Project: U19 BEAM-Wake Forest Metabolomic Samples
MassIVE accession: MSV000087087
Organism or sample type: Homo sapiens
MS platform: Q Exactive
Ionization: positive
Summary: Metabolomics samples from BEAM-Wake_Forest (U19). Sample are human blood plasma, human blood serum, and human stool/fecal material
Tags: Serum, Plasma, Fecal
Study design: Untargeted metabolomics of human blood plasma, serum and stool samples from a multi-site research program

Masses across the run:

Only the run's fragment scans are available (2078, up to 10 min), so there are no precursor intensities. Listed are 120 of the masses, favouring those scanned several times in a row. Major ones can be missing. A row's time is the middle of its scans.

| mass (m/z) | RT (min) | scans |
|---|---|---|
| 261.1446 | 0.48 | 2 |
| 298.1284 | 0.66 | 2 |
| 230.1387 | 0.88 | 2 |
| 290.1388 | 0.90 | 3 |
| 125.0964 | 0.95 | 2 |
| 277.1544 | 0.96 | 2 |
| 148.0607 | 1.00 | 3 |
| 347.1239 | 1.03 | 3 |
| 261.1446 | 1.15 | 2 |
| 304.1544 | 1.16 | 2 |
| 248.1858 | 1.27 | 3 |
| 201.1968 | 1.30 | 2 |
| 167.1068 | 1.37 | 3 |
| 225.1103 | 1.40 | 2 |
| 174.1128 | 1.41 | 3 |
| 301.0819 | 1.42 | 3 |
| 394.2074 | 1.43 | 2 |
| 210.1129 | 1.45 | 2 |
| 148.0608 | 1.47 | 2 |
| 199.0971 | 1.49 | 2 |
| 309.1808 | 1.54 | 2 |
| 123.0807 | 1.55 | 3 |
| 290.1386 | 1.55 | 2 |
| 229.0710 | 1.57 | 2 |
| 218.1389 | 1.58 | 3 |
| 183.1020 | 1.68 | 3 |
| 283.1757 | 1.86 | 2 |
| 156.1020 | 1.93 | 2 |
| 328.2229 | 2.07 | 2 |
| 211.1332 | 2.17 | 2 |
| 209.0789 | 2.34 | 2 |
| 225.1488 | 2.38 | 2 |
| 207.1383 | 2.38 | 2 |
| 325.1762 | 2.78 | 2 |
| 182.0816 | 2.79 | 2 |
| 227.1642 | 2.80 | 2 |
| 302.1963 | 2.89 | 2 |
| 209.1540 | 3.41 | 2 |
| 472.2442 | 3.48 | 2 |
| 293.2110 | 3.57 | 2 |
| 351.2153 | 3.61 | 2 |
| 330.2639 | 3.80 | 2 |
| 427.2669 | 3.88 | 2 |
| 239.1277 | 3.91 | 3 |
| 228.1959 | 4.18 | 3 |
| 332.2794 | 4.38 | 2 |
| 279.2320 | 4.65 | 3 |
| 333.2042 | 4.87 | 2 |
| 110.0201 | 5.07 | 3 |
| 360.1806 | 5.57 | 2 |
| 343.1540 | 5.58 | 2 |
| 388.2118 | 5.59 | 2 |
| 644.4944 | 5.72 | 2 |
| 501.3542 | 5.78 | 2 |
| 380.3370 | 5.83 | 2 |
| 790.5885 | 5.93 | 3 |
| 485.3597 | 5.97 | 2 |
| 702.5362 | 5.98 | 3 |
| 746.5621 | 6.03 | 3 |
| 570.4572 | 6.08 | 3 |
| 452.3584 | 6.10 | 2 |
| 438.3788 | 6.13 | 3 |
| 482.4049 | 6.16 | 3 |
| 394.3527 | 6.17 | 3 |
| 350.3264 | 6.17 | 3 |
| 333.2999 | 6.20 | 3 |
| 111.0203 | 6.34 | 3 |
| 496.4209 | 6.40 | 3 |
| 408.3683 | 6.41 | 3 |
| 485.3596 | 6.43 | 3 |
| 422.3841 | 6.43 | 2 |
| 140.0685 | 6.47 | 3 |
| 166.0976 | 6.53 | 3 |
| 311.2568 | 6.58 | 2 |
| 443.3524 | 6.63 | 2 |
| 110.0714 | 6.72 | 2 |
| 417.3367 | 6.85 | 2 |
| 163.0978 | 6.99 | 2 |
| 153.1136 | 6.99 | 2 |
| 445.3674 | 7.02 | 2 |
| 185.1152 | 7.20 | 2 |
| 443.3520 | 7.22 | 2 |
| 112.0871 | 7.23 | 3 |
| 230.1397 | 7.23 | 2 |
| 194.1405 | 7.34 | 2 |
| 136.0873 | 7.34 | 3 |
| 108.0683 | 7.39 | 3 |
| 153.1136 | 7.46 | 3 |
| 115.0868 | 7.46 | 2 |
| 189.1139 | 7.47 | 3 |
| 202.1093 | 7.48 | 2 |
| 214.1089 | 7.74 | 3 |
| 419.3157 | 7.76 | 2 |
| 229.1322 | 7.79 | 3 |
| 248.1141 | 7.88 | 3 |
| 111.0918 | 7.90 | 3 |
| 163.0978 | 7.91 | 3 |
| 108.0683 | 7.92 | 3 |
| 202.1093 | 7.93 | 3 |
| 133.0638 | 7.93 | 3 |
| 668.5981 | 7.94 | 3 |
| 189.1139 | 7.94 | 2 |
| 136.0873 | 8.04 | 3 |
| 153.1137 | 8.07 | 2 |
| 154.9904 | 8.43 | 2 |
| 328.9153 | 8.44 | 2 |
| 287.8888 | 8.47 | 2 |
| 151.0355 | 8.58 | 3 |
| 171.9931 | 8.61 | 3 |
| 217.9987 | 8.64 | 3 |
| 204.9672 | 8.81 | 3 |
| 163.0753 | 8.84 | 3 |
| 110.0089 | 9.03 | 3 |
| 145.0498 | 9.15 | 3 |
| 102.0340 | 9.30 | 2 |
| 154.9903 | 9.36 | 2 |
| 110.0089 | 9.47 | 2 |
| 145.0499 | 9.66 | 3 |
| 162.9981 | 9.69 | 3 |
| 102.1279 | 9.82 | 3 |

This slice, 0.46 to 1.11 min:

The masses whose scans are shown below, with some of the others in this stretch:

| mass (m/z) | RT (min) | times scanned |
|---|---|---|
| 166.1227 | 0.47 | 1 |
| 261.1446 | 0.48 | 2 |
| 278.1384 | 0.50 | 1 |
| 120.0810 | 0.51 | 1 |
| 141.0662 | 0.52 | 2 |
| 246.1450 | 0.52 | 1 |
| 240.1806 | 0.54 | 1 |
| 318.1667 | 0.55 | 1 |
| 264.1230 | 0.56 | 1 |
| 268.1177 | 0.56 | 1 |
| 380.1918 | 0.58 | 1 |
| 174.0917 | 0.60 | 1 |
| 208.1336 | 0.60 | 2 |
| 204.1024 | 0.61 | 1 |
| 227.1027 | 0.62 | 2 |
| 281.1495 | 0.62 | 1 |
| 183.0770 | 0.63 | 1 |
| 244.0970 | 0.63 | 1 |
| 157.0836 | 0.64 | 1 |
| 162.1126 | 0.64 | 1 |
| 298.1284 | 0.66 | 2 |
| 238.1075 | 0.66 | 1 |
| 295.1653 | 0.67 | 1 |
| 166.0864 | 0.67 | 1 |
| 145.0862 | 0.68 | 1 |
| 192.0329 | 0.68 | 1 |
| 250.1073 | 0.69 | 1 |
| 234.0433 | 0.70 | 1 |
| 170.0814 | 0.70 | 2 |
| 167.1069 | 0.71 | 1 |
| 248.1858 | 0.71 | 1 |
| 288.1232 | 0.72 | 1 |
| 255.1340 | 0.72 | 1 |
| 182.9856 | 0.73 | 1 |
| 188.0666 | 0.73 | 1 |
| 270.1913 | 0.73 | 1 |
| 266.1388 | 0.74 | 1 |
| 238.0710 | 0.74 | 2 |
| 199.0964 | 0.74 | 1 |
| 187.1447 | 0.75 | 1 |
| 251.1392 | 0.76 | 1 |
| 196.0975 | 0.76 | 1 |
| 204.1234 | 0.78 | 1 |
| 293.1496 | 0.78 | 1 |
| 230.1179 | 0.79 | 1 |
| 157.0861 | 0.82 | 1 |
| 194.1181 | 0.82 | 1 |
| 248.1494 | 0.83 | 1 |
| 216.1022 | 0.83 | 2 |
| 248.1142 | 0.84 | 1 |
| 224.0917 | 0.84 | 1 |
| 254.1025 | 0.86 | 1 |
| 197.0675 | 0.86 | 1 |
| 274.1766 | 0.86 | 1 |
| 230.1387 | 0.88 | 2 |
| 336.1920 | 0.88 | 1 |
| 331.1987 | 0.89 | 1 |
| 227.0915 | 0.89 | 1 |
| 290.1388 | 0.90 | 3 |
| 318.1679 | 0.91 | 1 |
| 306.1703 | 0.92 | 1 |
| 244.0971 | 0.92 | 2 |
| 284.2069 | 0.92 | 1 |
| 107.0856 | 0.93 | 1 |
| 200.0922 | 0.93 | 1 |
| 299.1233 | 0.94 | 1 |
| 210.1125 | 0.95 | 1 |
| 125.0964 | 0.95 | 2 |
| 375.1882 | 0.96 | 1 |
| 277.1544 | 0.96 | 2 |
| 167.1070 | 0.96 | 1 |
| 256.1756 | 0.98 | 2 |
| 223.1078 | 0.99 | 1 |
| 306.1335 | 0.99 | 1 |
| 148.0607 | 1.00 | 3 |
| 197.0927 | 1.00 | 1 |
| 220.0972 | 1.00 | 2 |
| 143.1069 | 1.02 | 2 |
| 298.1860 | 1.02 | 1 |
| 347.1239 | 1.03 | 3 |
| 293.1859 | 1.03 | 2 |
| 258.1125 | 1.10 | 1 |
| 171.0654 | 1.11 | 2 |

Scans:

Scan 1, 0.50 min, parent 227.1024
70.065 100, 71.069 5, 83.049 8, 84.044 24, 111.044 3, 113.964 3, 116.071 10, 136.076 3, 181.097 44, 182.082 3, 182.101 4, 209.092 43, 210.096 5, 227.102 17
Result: The ion is C10H15N2O4+. Likely class: Carboxylic acids and derivatives.
Fragment ions: 70.065 C4H8N+ loss of C6H7NO4 | 83.049 C5H7O+ loss of C5H8N2O3 | 84.044 C4H6NO+ loss of C6H9NO3 | 116.071 C5H10NO2+ loss of C5H5NO2 | 181.097 C9H13N2O2+ loss of CH2O2 | 209.092 C10H13N2O3+ loss of H2O | 227.102 precursor

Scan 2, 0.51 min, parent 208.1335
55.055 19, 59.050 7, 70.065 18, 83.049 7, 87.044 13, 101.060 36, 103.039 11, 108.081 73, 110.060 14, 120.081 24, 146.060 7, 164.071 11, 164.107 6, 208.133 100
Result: The ion is C12H18NO2+.
Fragment ions: 55.055 C4H7+ loss of C8H11NO2 | 59.050 C3H7O+ loss of C9H11NO | 70.065 C4H8N+ loss of C8H10O2 | 83.049 C5H7O+ loss of C7H11NO | 87.044 C4H7O2+ loss of C8H11N | 101.060 C5H9O2+ loss of C7H9N | 108.081 C7H10N+ loss of C5H8O2 | 110.060 C6H8NO+ loss of C6H10O | 120.081 C8H10N+ loss of C4H8O2 | 146.060 C9H8NO+ | 164.071 C9H10NO2+ loss of C3H8 | 164.107 C10H14NO+ loss of C2H4O | 208.133 precursor

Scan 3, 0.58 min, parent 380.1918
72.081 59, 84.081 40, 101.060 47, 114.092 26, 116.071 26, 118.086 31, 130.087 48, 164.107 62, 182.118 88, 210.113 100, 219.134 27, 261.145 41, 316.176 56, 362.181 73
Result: C16H30NO9+; most likely C16H29NO9 as [M+H]+. No structure assigned. Likely class: Carboxylic acids and derivatives.
Fragment ions: 72.081 C4H10N+ | 84.081 C5H10N+ | 101.060 C5H9O2+ | 114.092 C6H12NO+ | 116.071 C5H10NO2+ | 118.086 C5H12NO2+ | 130.087 C6H12NO2+ | 164.107 C10H14NO+ | 182.118 C10H16NO2+ loss of C6H14O7 | 316.176 C15H26NO6+ loss of CH2O2 + H2O | 362.181 C16H28NO8+ loss of H2O

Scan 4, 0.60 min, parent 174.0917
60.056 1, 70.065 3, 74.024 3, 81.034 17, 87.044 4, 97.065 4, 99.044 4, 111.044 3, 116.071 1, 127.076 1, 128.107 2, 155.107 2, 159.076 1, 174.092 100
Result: The ion is C11H12NO+.
Fragment ions: 70.065 C4H8N+ loss of C7H4O | 81.034 C5H5O+ loss of C6H7N | 97.065 C6H9O+ loss of C5H3N | 174.092 precursor

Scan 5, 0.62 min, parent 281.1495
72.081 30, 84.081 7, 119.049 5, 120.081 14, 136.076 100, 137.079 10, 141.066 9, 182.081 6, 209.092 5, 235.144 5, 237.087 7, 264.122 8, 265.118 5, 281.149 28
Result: Tentatively Val-Tyr, CC(C)C(N)C(=O)NC(Cc1ccc(O)cc1)C(=O)O or a related isomer (C14H20N2O4, [M+H]+). Likely class: Carboxylic acids and derivatives.
Structure candidates for C14H20N2O4 [M+H]+, most likely first: Val-Tyr, CC(C)C(N)C(=O)NC(Cc1ccc(O)cc1)C(=O)O: 0.21 | Tyrosyl-Valine, CC(C)C(NC(=O)C(N)Cc1ccc(O)cc1)C(=O)O: 0.05 | not listed: 0.74
Fragment ions: 72.081 C4H10N+ | 84.081 C5H10N+ loss of C9H11NO4 | 119.049 C8H7O+ loss of C6H14N2O3 | 120.081 C8H10N+ loss of C6H11NO4 | 136.076 C8H10NO+ loss of C6H11NO3 | 141.066 C6H9N2O2+ loss of C8H12O2 | 182.081 C9H12NO3+ loss of C5H9NO | 209.092 C10H13N2O3+ loss of C4H8O | 235.144 C13H19N2O2+ loss of CH2O2 | 237.087 C11H13N2O4+ loss of C3H8 | 264.122 C14H18NO4+ loss of NH3 | 265.118 C13H17N2O4+ loss of CH4 | 281.149 precursor

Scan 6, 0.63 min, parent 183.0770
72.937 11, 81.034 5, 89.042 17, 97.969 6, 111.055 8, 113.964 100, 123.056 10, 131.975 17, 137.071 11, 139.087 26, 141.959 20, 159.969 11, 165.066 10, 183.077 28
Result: Tentative composition C8H11N2O3+. This spectrum alone may not be enough to confirm it. Much of the strong signal is not assigned to this ion.

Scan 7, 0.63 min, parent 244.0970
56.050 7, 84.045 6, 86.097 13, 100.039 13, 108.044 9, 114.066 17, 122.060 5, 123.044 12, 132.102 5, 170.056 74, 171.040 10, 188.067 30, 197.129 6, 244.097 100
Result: The ion is C14H14NO3+. This scan alone may not settle the call.

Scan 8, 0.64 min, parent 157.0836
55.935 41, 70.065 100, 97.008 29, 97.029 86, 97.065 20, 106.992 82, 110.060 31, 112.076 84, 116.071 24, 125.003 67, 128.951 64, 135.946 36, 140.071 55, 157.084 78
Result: Low-mass fragments fit 116.071 C5H10NO2+, 112.076 C6H10NO+, 110.060 C6H8NO+, 97.029 C5H5O2+. No confident formula. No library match.

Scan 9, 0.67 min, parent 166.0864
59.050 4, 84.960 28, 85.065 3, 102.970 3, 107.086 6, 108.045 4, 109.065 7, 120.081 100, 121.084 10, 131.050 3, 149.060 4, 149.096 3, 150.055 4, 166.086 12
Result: Likely Phenylalanine, NC(Cc1ccccc1)C(=O)O (C9H11NO2, [M+H]+).
Structure candidates for C9H11NO2 [M+H]+, most likely first: Phenylalanine, NC(Cc1ccccc1)C(=O)O: 0.81 | not listed: 0.19
Fragment ions: 107.086 C8H11+ loss of CHNO2 | 109.065 C7H9O+ loss of C2H3NO | 120.081 C8H10N+ phenylalanine immonium | 166.086 precursor

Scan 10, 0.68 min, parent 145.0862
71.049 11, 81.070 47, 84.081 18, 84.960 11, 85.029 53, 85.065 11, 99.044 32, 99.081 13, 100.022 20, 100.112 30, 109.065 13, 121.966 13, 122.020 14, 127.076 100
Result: Neutral losses: H2O to 127.076, 2 H2O to 109.065, C2H6O to 99.044, CH2O2 + H2O to 81.070. Low-mass fragments fit 127.076 C7H11O2+, 99.081 C6H11O+, 99.044 C5H7O2+, 85.065 C5H9O+, 85.029 C4H5O2+, 84.081 C5H10N+, 81.070 C6H9+, 71.049 C4H7O+. Often a marker: 84.081 (lysine or pipecolate immonium); isomers are possible. No confident formula. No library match.

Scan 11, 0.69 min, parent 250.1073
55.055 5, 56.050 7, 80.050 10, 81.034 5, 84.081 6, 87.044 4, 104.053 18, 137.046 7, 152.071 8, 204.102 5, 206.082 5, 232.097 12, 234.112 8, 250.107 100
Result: Tentative composition C13H16NO4+.
Fragment ions: 55.055 C4H7+ loss of C9H9NO4 | 56.050 C3H6N+ loss of C10H10O4 | 80.050 C5H6N+ loss of C8H10O4 | 81.034 C5H5O+ loss of C8H11NO3 | 84.081 C5H10N+ loss of C8H6O4 | 87.044 C4H7O2+ loss of C9H9NO2 | 152.071 C8H10NO2+ loss of C5H6O2 | 204.102 C12H14NO2+ loss of CH2O2 | 206.082 C11H12NO3+ loss of C2H4O | 232.097 C13H14NO3+ loss of H2O | 250.107 precursor

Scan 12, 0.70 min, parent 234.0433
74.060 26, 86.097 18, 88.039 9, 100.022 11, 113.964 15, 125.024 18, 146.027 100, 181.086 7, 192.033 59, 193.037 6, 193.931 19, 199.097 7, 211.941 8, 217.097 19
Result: C8H12NO5S+; most likely C8H11NO5S as [M+H]+. No structure assigned. Likely class: Carboxylic acids and derivatives.
Structure candidates for C8H11NO5S [M+H]+, most likely first: 3-acetyl-2-methyl-1,3-thiazolidine-2,4-dicarboxylic acid, CC(=O)N1C(C(=O)O)CSC1(C)C(=O)O: 0.43 | 3-acetylsulfanyl-2-(2-oxopropanoylamino)propanoic acid, CC(=O)SCC(NC(=O)C(C)=O)C(=O)O: 0.04 | not listed: 0.53
Fragment ions: 74.060 C3H8NO+ loss of C5H4O4S | 86.097 C5H12N+ loss of C3O5S | 88.039 C3H6NO2+ loss of C5H6O3S | 100.022 C4H6NS+ loss of C4H6O5 | 113.964 C3NO2S+ loss of C5H12O3 | 125.024 C6H5O3+ loss of C2H7NO2S | 146.027 C5H8NO2S+ loss of C3H4O3 | 192.033 C6H10NO4S+ loss of C2H2O

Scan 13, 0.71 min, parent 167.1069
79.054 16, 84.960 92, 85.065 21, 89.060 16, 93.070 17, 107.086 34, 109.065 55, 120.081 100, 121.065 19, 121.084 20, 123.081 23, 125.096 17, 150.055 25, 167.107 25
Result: Neutral losses: C2H2O to 125.096, C2H6O to 121.065, C2H4O2 to 107.086, C6H6 to 89.060. Low-mass fragments fit 125.096 C8H13O+, 123.081 C8H11O+, 121.065 C8H9O+, 120.081 C8H10N+, 109.065 C7H9O+, 107.086 C8H11+, 93.070 C7H9+, 89.060 C4H9O2+, 85.065 C5H9O+, 79.054 C6H7+. Often a marker: 120.081 (phenylalanine immonium), 89.060 (polyethylene glycol unit); isomers are possible. No confident formula. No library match.

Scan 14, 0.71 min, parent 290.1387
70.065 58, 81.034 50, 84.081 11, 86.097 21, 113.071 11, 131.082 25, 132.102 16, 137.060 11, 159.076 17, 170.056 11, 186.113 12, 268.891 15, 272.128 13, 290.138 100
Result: Tentative composition C16H20NO4+. This scan alone may not settle the call.
Fragment ions: 70.065 C4H8N+ | 81.034 C5H5O+ | 84.081 C5H10N+ | 86.097 C5H12N+ | 132.102 C6H14NO2+ loss of C10H6O2 | 137.060 C8H9O2+ loss of C8H11NO2 | 186.113 C9H16NO3+ loss of C7H4O | 272.128 C16H18NO3+ loss of H2O | 290.138 precursor

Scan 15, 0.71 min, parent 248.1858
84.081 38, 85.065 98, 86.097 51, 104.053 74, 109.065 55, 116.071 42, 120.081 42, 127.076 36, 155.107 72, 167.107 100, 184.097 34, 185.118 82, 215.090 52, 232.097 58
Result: Tentative composition C12H26NO4+.
Fragment ions: 84.081 C5H10N+ loss of C7H16O4 | 85.065 C5H9O+ loss of C7H17NO3 | 86.097 C5H12N+ loss of C7H14O4 | 109.065 C7H9O+ | 116.071 C5H10NO2+ loss of C7H16O2 | 120.081 C8H10N+ | 127.076 C7H11O2+ | 155.107 C9H15O2+ | 167.107 C10H15O2+ | 185.118 C10H17O3+

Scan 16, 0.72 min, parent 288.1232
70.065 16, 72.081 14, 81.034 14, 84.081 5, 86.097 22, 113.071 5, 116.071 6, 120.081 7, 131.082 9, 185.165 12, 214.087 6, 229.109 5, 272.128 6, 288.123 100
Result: Tentative composition C16H18NO4+. This ion alone may not settle the call.
Fragment ions: 70.065 C4H8N+ | 72.081 C4H10N+ | 81.034 C5H5O+ | 84.081 C5H10N+ | 86.097 C5H12N+ | 116.071 C5H10NO2+ loss of C11H8O2 | 120.081 C8H10N+ loss of C8H8O4 | 214.087 C13H12NO2+ loss of C3H6O2 | 229.109 C14H15NO2+• | 288.123 precursor

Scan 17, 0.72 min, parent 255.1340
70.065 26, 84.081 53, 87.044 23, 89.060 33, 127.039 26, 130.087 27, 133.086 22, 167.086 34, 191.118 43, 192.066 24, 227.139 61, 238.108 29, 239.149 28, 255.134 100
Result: [M+H]+ of C12H18N2O4; best candidate, uncertain: pyrraline, NC(CCCCn1c(C=O)ccc1CO)C(=O)O. This scan alone may not settle the call.
Structure candidates for C12H18N2O4 [M+H]+, most likely first: pyrraline, NC(CCCCn1c(C=O)ccc1CO)C(=O)O: 0.58 | not listed: 0.42
Fragment ions: 70.065 C4H8N+ loss of C8H11NO4 | 84.081 C5H10N+ loss of C7H9NO4 | 87.044 C4H7O2+ loss of C8H12N2O2 | 89.060 C4H9O2+ loss of C8H10N2O2 | 127.039 C6H7O3+ loss of C6H12N2O | 130.087 C6H12NO2+ loss of C6H7NO2 | 133.086 C6H13O3+ loss of C6H6N2O | 191.118 C11H15N2O+ loss of CH2O2 + H2O | 192.066 C10H10NO3+ | 227.139 C11H19N2O3+ loss of CO | 238.108 C12H16NO4+ loss of NH3 | 255.134 precursor

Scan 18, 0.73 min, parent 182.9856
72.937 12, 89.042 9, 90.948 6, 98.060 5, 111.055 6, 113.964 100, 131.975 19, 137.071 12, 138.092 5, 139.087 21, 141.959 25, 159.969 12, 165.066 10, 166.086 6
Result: Likely iron adduct ion: FeC5H7N2O2+.

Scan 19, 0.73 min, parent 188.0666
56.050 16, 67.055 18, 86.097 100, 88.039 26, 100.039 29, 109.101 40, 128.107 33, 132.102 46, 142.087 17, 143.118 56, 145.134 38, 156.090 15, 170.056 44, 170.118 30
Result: Neutral losses: H2O to 170.056. Low-mass fragments fit 170.056 C6H8N3O3+, 100.039 C4H6NO2+, 88.039 C3H6NO2+, 67.055 C5H7+, 56.050 C3H6N+. No confident formula. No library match.

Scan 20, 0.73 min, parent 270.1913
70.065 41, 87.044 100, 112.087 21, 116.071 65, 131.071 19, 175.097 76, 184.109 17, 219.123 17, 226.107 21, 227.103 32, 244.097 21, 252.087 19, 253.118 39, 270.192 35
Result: Tentative composition C12H24N5O2+. This scan alone may not settle the call.

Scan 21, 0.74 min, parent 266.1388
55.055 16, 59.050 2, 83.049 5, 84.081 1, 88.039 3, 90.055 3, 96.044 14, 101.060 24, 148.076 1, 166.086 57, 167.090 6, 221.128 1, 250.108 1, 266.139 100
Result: Tentative composition C14H20NO4+.
Fragment ions: 55.055 C4H7+ | 59.050 C3H7O+ | 83.049 C5H7O+ loss of C9H13NO3 | 88.039 C3H6NO2+ loss of C11H14O2 | 90.055 C3H8NO2+ loss of C11H12O2 | 96.044 C5H6NO+ loss of C9H14O3 | 101.060 C5H9O2+ loss of C9H11NO2 | 166.086 C9H12NO2+ loss of C5H8O2 | 266.139 precursor

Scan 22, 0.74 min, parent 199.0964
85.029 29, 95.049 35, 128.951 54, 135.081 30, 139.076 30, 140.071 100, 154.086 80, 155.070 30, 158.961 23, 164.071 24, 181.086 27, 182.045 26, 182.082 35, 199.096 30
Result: Neutral losses: H2O to 181.086, C2H4O2 to 139.076, CH2O2 + H2O to 135.081. Low-mass fragments fit 155.070 C8H11O3+, 154.086 C8H12NO2+, 140.071 C7H10NO2+, 139.076 C8H11O2+, 135.081 C9H11O+, 95.049 C6H7O+, 85.029 C4H5O2+. No confident formula. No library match.

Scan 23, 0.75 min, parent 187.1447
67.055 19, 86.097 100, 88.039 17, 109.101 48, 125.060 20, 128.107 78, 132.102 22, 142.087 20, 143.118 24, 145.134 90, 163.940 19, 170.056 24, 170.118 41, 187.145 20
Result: C9H19N2O2+; most likely C9H18N2O2 as [M+H]+. No structure assigned.
Fragment ions: 67.055 C5H7+ loss of C4H12N2O2 | 86.097 C5H12N+ loss of C4H7NO2 | 88.039 C3H6NO2+ loss of C6H13N | 109.101 C8H13+ loss of CH6N2O2 | 128.107 C7H14NO+ loss of C2H5NO | 132.102 C6H14NO2+ loss of C3H5N | 142.087 C7H12NO2+ loss of C2H7N | 143.118 C7H15N2O+ loss of C2H4O | 145.134 C7H17N2O+ loss of C2H2O | 170.118 C9H16NO2+ loss of NH3 | 187.145 precursor

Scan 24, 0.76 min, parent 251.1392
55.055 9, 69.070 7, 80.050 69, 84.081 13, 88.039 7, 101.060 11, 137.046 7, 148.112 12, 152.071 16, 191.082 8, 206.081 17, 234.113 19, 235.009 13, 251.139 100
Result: Tentative composition C13H19N2O3+. This scan alone may not settle the call.
Fragment ions: 55.055 C4H7+ loss of C9H12N2O3 | 69.070 C5H9+ loss of C8H10N2O3 | 80.050 C5H6N+ loss of C8H13NO3 | 84.081 C5H10N+ loss of C8H9NO3 | 88.039 C3H6NO2+ loss of C10H13NO | 101.060 C5H9O2+ loss of C8H10N2O | 148.112 C10H14N+ loss of C3H5NO3 | 152.071 C8H10NO2+ loss of C5H9NO | 191.082 C10H11N2O2+ loss of C3H8O | 206.081 C11H12NO3+ loss of C2H7N | 234.113 C13H16NO3+ loss of NH3 | 251.139 precursor

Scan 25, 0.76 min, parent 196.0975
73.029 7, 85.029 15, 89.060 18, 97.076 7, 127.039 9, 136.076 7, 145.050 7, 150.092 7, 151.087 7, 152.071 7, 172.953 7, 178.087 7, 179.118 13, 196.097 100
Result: Neutral losses: H2O to 178.087, CH2O2 to 150.092, C2H4O2 to 136.076. Low-mass fragments fit 152.071 C8H10NO2+, 151.087 C8H11N2O+, 150.092 C9H12NO+, 136.076 C8H10NO+, 127.039 C6H7O3+, 89.060 C4H9O2+, 85.029 C4H5O2+, 73.029 C3H5O2+. Often a marker: 136.076 (tyrosine immonium), 89.060 (polyethylene glycol unit); isomers are possible. No confident formula. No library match.

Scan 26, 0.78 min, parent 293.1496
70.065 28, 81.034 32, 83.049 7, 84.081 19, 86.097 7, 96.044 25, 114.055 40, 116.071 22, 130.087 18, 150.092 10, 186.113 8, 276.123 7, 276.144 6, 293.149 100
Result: C15H21N2O4+; most likely C15H20N2O4 as [M+H]+. No structure assigned. This scan alone may not settle the call.
Fragment ions: 70.065 C4H8N+ | 81.034 C5H5O+ | 83.049 C5H7O+ | 84.081 C5H10N+ | 86.097 C5H12N+ | 96.044 C5H6NO+ loss of C10H15NO3 | 114.055 C5H8NO2+ loss of C10H13NO2 | 116.071 C5H10NO2+ loss of C10H11NO2 | 130.087 C6H12NO2+ loss of C9H9NO2 | 150.092 C9H12NO+ loss of C6H9NO3 | 186.113 C9H16NO3+ loss of C6H5NO | 276.123 C15H18NO4+ loss of NH3 | 293.149 precursor

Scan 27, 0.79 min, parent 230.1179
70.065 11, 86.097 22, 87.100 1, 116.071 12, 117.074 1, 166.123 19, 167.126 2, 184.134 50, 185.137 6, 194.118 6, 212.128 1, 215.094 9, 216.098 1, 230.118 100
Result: C14H16NO2+; most likely C14H15NO2 as [M+H]+. No structure assigned.

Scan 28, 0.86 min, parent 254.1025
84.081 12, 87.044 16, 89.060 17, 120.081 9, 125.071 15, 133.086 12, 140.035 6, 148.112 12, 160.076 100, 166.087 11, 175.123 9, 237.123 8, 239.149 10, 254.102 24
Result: C12H16NO5+; most likely C12H15NO5 as [M+H]+. No structure assigned.
Fragment ions: 84.081 C5H10N+ loss of C7H6O5 | 87.044 C4H7O2+ loss of C8H9NO3 | 89.060 C4H9O2+ loss of C8H7NO3 | 120.081 C8H10N+ loss of C4H6O5 | 133.086 C6H13O3+ loss of C6H3NO2 | 140.035 C6H6NO3+ loss of C6H10O2 | 148.112 C10H14N+ loss of C2H2O5 | 160.076 C10H10NO+ loss of C2H6O4 | 166.087 C9H12NO2+ loss of C3H4O3 | 254.102 precursor

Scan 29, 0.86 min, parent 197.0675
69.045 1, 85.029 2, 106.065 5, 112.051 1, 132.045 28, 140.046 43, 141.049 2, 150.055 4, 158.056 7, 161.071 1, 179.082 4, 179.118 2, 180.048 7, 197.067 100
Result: C7H9N4O3+; most likely C7H8N4O3 as [M+H]+. No structure assigned.
Structure candidates for C7H8N4O3 [M+H]+, most likely first: 1,7-dimethyluric acid, Cn1c(=O)[nH]c2[nH]c(=O)n(C)c2c1=O: 0.36 | 1,9-dimethyluric acid, Cn1c(=O)[nH]c2c([nH]c(=O)n2C)c1=O: 0.04 | 1,3-dimethyluric acid, Cn1c(=O)c2[nH]c(=O)[nH]c2n(C)c1=O: 0.04 | not listed: 0.56
Fragment ions: 140.046 C5H6N3O2+ loss of C2H3NO | 158.056 C5H8N3O3+ loss of C2HN | 197.067 precursor

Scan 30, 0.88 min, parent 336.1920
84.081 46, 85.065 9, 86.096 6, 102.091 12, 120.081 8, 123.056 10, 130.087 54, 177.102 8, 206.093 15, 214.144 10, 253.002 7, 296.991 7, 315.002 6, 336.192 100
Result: The ion is C17H26N3O4+.
Fragment ions: 84.081 C5H10N+ | 85.065 C5H9O+ | 86.096 C5H12N+ | 102.091 C5H12NO+ | 120.081 C8H10N+ | 123.056 C6H7N2O+ | 130.087 C6H12NO2+ | 177.102 C10H13N2O+ loss of C7H13NO3 | 206.093 C10H12N3O2+ loss of C7H14O2 | 214.144 C11H20NO3+ loss of C6H6N2O | 336.192 precursor

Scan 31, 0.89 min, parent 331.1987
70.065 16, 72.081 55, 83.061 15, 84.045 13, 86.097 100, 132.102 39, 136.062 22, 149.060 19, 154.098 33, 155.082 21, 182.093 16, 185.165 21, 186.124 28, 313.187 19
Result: C14H27N4O5+; most likely C14H26N4O5 as [M+H]+. No structure assigned.
Fragment ions: 70.065 C4H8N+ | 72.081 C4H10N+ | 83.061 C4H7N2+ | 84.045 C4H6NO+ | 86.097 C5H12N+ | 132.102 C6H14NO2+ loss of C8H13N3O3 | 149.060 C9H9O2+ | 154.098 C7H12N3O+ loss of C7H15NO4 | 155.082 C7H11N2O2+ loss of C7H16N2O3 | 182.093 C8H12N3O2+ loss of C6H15NO3 | 185.165 C10H21N2O+ loss of C4H6N2O4 | 186.124 C8H16N3O2+ loss of C6H11NO3 | 313.187 C14H25N4O4+ loss of H2O

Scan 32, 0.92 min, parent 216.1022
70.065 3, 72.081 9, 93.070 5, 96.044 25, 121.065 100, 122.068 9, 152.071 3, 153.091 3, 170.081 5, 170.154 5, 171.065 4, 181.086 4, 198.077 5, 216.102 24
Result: The ion is C13H14NO2+.
Fragment ions: 93.070 C7H9+ loss of C6H5NO2 | 96.044 C5H6NO+ loss of C8H8O | 121.065 C8H9O+ loss of C5H5NO | 216.102 precursor

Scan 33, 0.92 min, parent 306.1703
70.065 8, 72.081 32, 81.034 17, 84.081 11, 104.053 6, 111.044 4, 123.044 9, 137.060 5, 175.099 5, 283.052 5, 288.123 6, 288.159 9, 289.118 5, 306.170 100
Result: Tentative composition C17H24NO4+.
Fragment ions: 70.065 C4H8N+ | 72.081 C4H10N+ | 81.034 C5H5O+ | 84.081 C5H10N+ | 111.044 C6H7O2+ loss of C11H17NO2 | 123.044 C7H7O2+ loss of C10H17NO2 | 137.060 C8H9O2+ loss of C9H15NO2 | 175.099 C11H13NO+• | 288.159 C17H22NO3+ loss of H2O | 306.170 precursor

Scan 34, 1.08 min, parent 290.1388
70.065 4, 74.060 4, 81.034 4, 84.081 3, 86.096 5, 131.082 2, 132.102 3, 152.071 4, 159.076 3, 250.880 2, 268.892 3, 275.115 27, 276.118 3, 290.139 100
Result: C16H20NO4+; most likely C16H19NO4 as [M+H]+. No structure assigned.
Fragment ions: 70.065 C4H8N+ | 74.060 C3H8NO+ | 81.034 C5H5O+ | 84.081 C5H10N+ | 86.096 C5H12N+ | 132.102 C6H14NO2+ loss of C10H6O2 | 152.071 C8H10NO2+ loss of C8H10O2 | 275.115 C15H17NO4+• | 290.139 precursor

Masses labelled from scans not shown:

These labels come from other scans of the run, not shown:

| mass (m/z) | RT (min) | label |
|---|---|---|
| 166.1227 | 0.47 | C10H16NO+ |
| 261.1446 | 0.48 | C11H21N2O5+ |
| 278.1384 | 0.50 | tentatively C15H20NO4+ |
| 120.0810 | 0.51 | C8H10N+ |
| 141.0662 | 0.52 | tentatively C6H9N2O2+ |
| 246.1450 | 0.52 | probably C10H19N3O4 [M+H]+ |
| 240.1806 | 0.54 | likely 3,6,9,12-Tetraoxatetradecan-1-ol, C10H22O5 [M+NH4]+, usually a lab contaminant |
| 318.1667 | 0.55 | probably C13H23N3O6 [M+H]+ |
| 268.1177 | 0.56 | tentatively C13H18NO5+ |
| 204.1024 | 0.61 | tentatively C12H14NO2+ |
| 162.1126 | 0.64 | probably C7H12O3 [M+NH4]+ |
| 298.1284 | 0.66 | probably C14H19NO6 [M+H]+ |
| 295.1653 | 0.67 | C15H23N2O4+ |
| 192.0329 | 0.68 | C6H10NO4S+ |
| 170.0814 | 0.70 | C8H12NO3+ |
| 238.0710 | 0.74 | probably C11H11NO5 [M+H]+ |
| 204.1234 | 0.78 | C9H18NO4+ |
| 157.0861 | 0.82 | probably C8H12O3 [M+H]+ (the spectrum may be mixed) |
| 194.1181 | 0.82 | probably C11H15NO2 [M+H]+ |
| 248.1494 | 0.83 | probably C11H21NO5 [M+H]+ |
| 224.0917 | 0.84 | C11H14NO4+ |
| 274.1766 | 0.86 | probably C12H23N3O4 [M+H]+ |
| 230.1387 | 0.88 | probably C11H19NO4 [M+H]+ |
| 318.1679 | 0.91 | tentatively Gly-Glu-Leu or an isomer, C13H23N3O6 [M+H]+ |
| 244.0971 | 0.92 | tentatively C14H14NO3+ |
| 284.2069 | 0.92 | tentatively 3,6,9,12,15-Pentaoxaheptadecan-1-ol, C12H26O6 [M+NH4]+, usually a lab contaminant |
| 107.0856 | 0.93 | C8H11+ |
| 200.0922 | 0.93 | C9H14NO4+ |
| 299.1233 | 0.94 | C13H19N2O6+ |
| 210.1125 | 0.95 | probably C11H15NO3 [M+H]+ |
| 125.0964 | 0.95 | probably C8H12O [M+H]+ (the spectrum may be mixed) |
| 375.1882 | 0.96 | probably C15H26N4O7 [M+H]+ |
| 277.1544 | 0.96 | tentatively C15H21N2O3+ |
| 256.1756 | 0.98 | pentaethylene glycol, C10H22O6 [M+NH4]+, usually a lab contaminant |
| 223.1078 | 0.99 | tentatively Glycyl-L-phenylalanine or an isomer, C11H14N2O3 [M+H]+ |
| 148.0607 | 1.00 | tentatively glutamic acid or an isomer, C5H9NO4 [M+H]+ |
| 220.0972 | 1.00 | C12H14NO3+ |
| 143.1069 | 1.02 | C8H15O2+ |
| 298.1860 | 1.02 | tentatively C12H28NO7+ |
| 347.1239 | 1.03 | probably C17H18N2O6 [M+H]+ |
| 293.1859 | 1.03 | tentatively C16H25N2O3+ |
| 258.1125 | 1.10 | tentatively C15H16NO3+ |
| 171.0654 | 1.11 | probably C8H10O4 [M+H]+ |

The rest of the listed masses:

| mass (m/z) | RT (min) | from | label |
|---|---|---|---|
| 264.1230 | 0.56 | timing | probably [M+H-NH3]+ of the molecule that gives 281.1495 (tentatively Val-Tyr or an isomer) |
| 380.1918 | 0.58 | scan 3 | probably C16H29NO9 [M+H]+ |
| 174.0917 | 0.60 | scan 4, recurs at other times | C11H12NO+ (perhaps background, or a peak's tail) |
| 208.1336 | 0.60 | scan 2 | C12H18NO2+ |
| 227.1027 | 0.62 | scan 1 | C10H15N2O4+ |
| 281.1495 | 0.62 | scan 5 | tentatively Val-Tyr or an isomer, C14H20N2O4 [M+H]+ |
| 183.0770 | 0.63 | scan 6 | tentatively C8H11N2O3+ (the spectrum may be mixed) |
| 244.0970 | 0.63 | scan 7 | probably C14H14NO3+ |
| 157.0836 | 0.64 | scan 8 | unassigned |
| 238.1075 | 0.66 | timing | probably [M+H-NH3]+ of the molecule that gives 255.1340 (tentatively pyrraline) |
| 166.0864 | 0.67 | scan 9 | likely Phenylalanine, C9H11NO2 [M+H]+ |
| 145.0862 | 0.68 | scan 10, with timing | probably [M+H]+ of the molecule that gives 162.1126 (C7H12O3) |
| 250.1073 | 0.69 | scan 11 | tentatively C13H16NO4+ |
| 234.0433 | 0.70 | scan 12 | probably C8H11NO5S [M+H]+ |
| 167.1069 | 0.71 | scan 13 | unassigned |
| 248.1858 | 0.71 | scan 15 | tentatively C12H26NO4+ |
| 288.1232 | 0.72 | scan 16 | tentatively C16H18NO4+ |
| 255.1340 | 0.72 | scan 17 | tentatively pyrraline, C12H18N2O4 [M+H]+ |
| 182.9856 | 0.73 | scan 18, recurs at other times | probably an iron adduct ion (perhaps background, or a peak's tail) |
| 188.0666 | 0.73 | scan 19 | unassigned |
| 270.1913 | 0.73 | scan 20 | tentatively C12H24N5O2+ |
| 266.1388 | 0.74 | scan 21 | tentatively C14H20NO4+ |
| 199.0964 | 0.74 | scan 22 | unassigned |
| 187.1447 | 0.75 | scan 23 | probably C9H18N2O2 [M+H]+ |
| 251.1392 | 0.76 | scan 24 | tentatively C13H19N2O3+ |
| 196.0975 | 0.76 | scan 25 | unassigned |
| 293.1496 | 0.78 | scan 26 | probably C15H20N2O4 [M+H]+ |
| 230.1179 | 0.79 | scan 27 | probably C14H15NO2 [M+H]+ |
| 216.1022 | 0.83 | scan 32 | C13H14NO2+ |
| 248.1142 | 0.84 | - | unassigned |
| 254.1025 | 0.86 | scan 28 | probably C12H15NO5 [M+H]+ |
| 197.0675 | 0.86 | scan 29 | probably C7H8N4O3 [M+H]+ |
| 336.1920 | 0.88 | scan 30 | C17H26N3O4+ |
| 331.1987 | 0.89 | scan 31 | probably C14H26N4O5 [M+H]+ |
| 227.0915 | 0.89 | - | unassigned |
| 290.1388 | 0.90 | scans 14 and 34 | probably C16H19NO4 [M+H]+ |
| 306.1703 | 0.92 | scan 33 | tentatively C17H24NO4+ |
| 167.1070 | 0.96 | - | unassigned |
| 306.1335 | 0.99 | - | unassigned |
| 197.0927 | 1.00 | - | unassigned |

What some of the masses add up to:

- At 0.62 min, 2 masses probably come from one molecule, tentatively Val-Tyr or an isomer (C14H20N2O4): 281.1495 [M+H]+ and 264.1230 [M+H-NH3]+.
- At 0.64 min, 2 masses probably come from one molecule, C7H12O3: 162.1126 [M+NH4]+ and 145.0862 [M+H]+.
- At 0.72 min, 2 masses probably come from one molecule, tentatively pyrraline (C12H18N2O4): 255.1340 [M+H]+ and 238.1075 [M+H-NH3]+.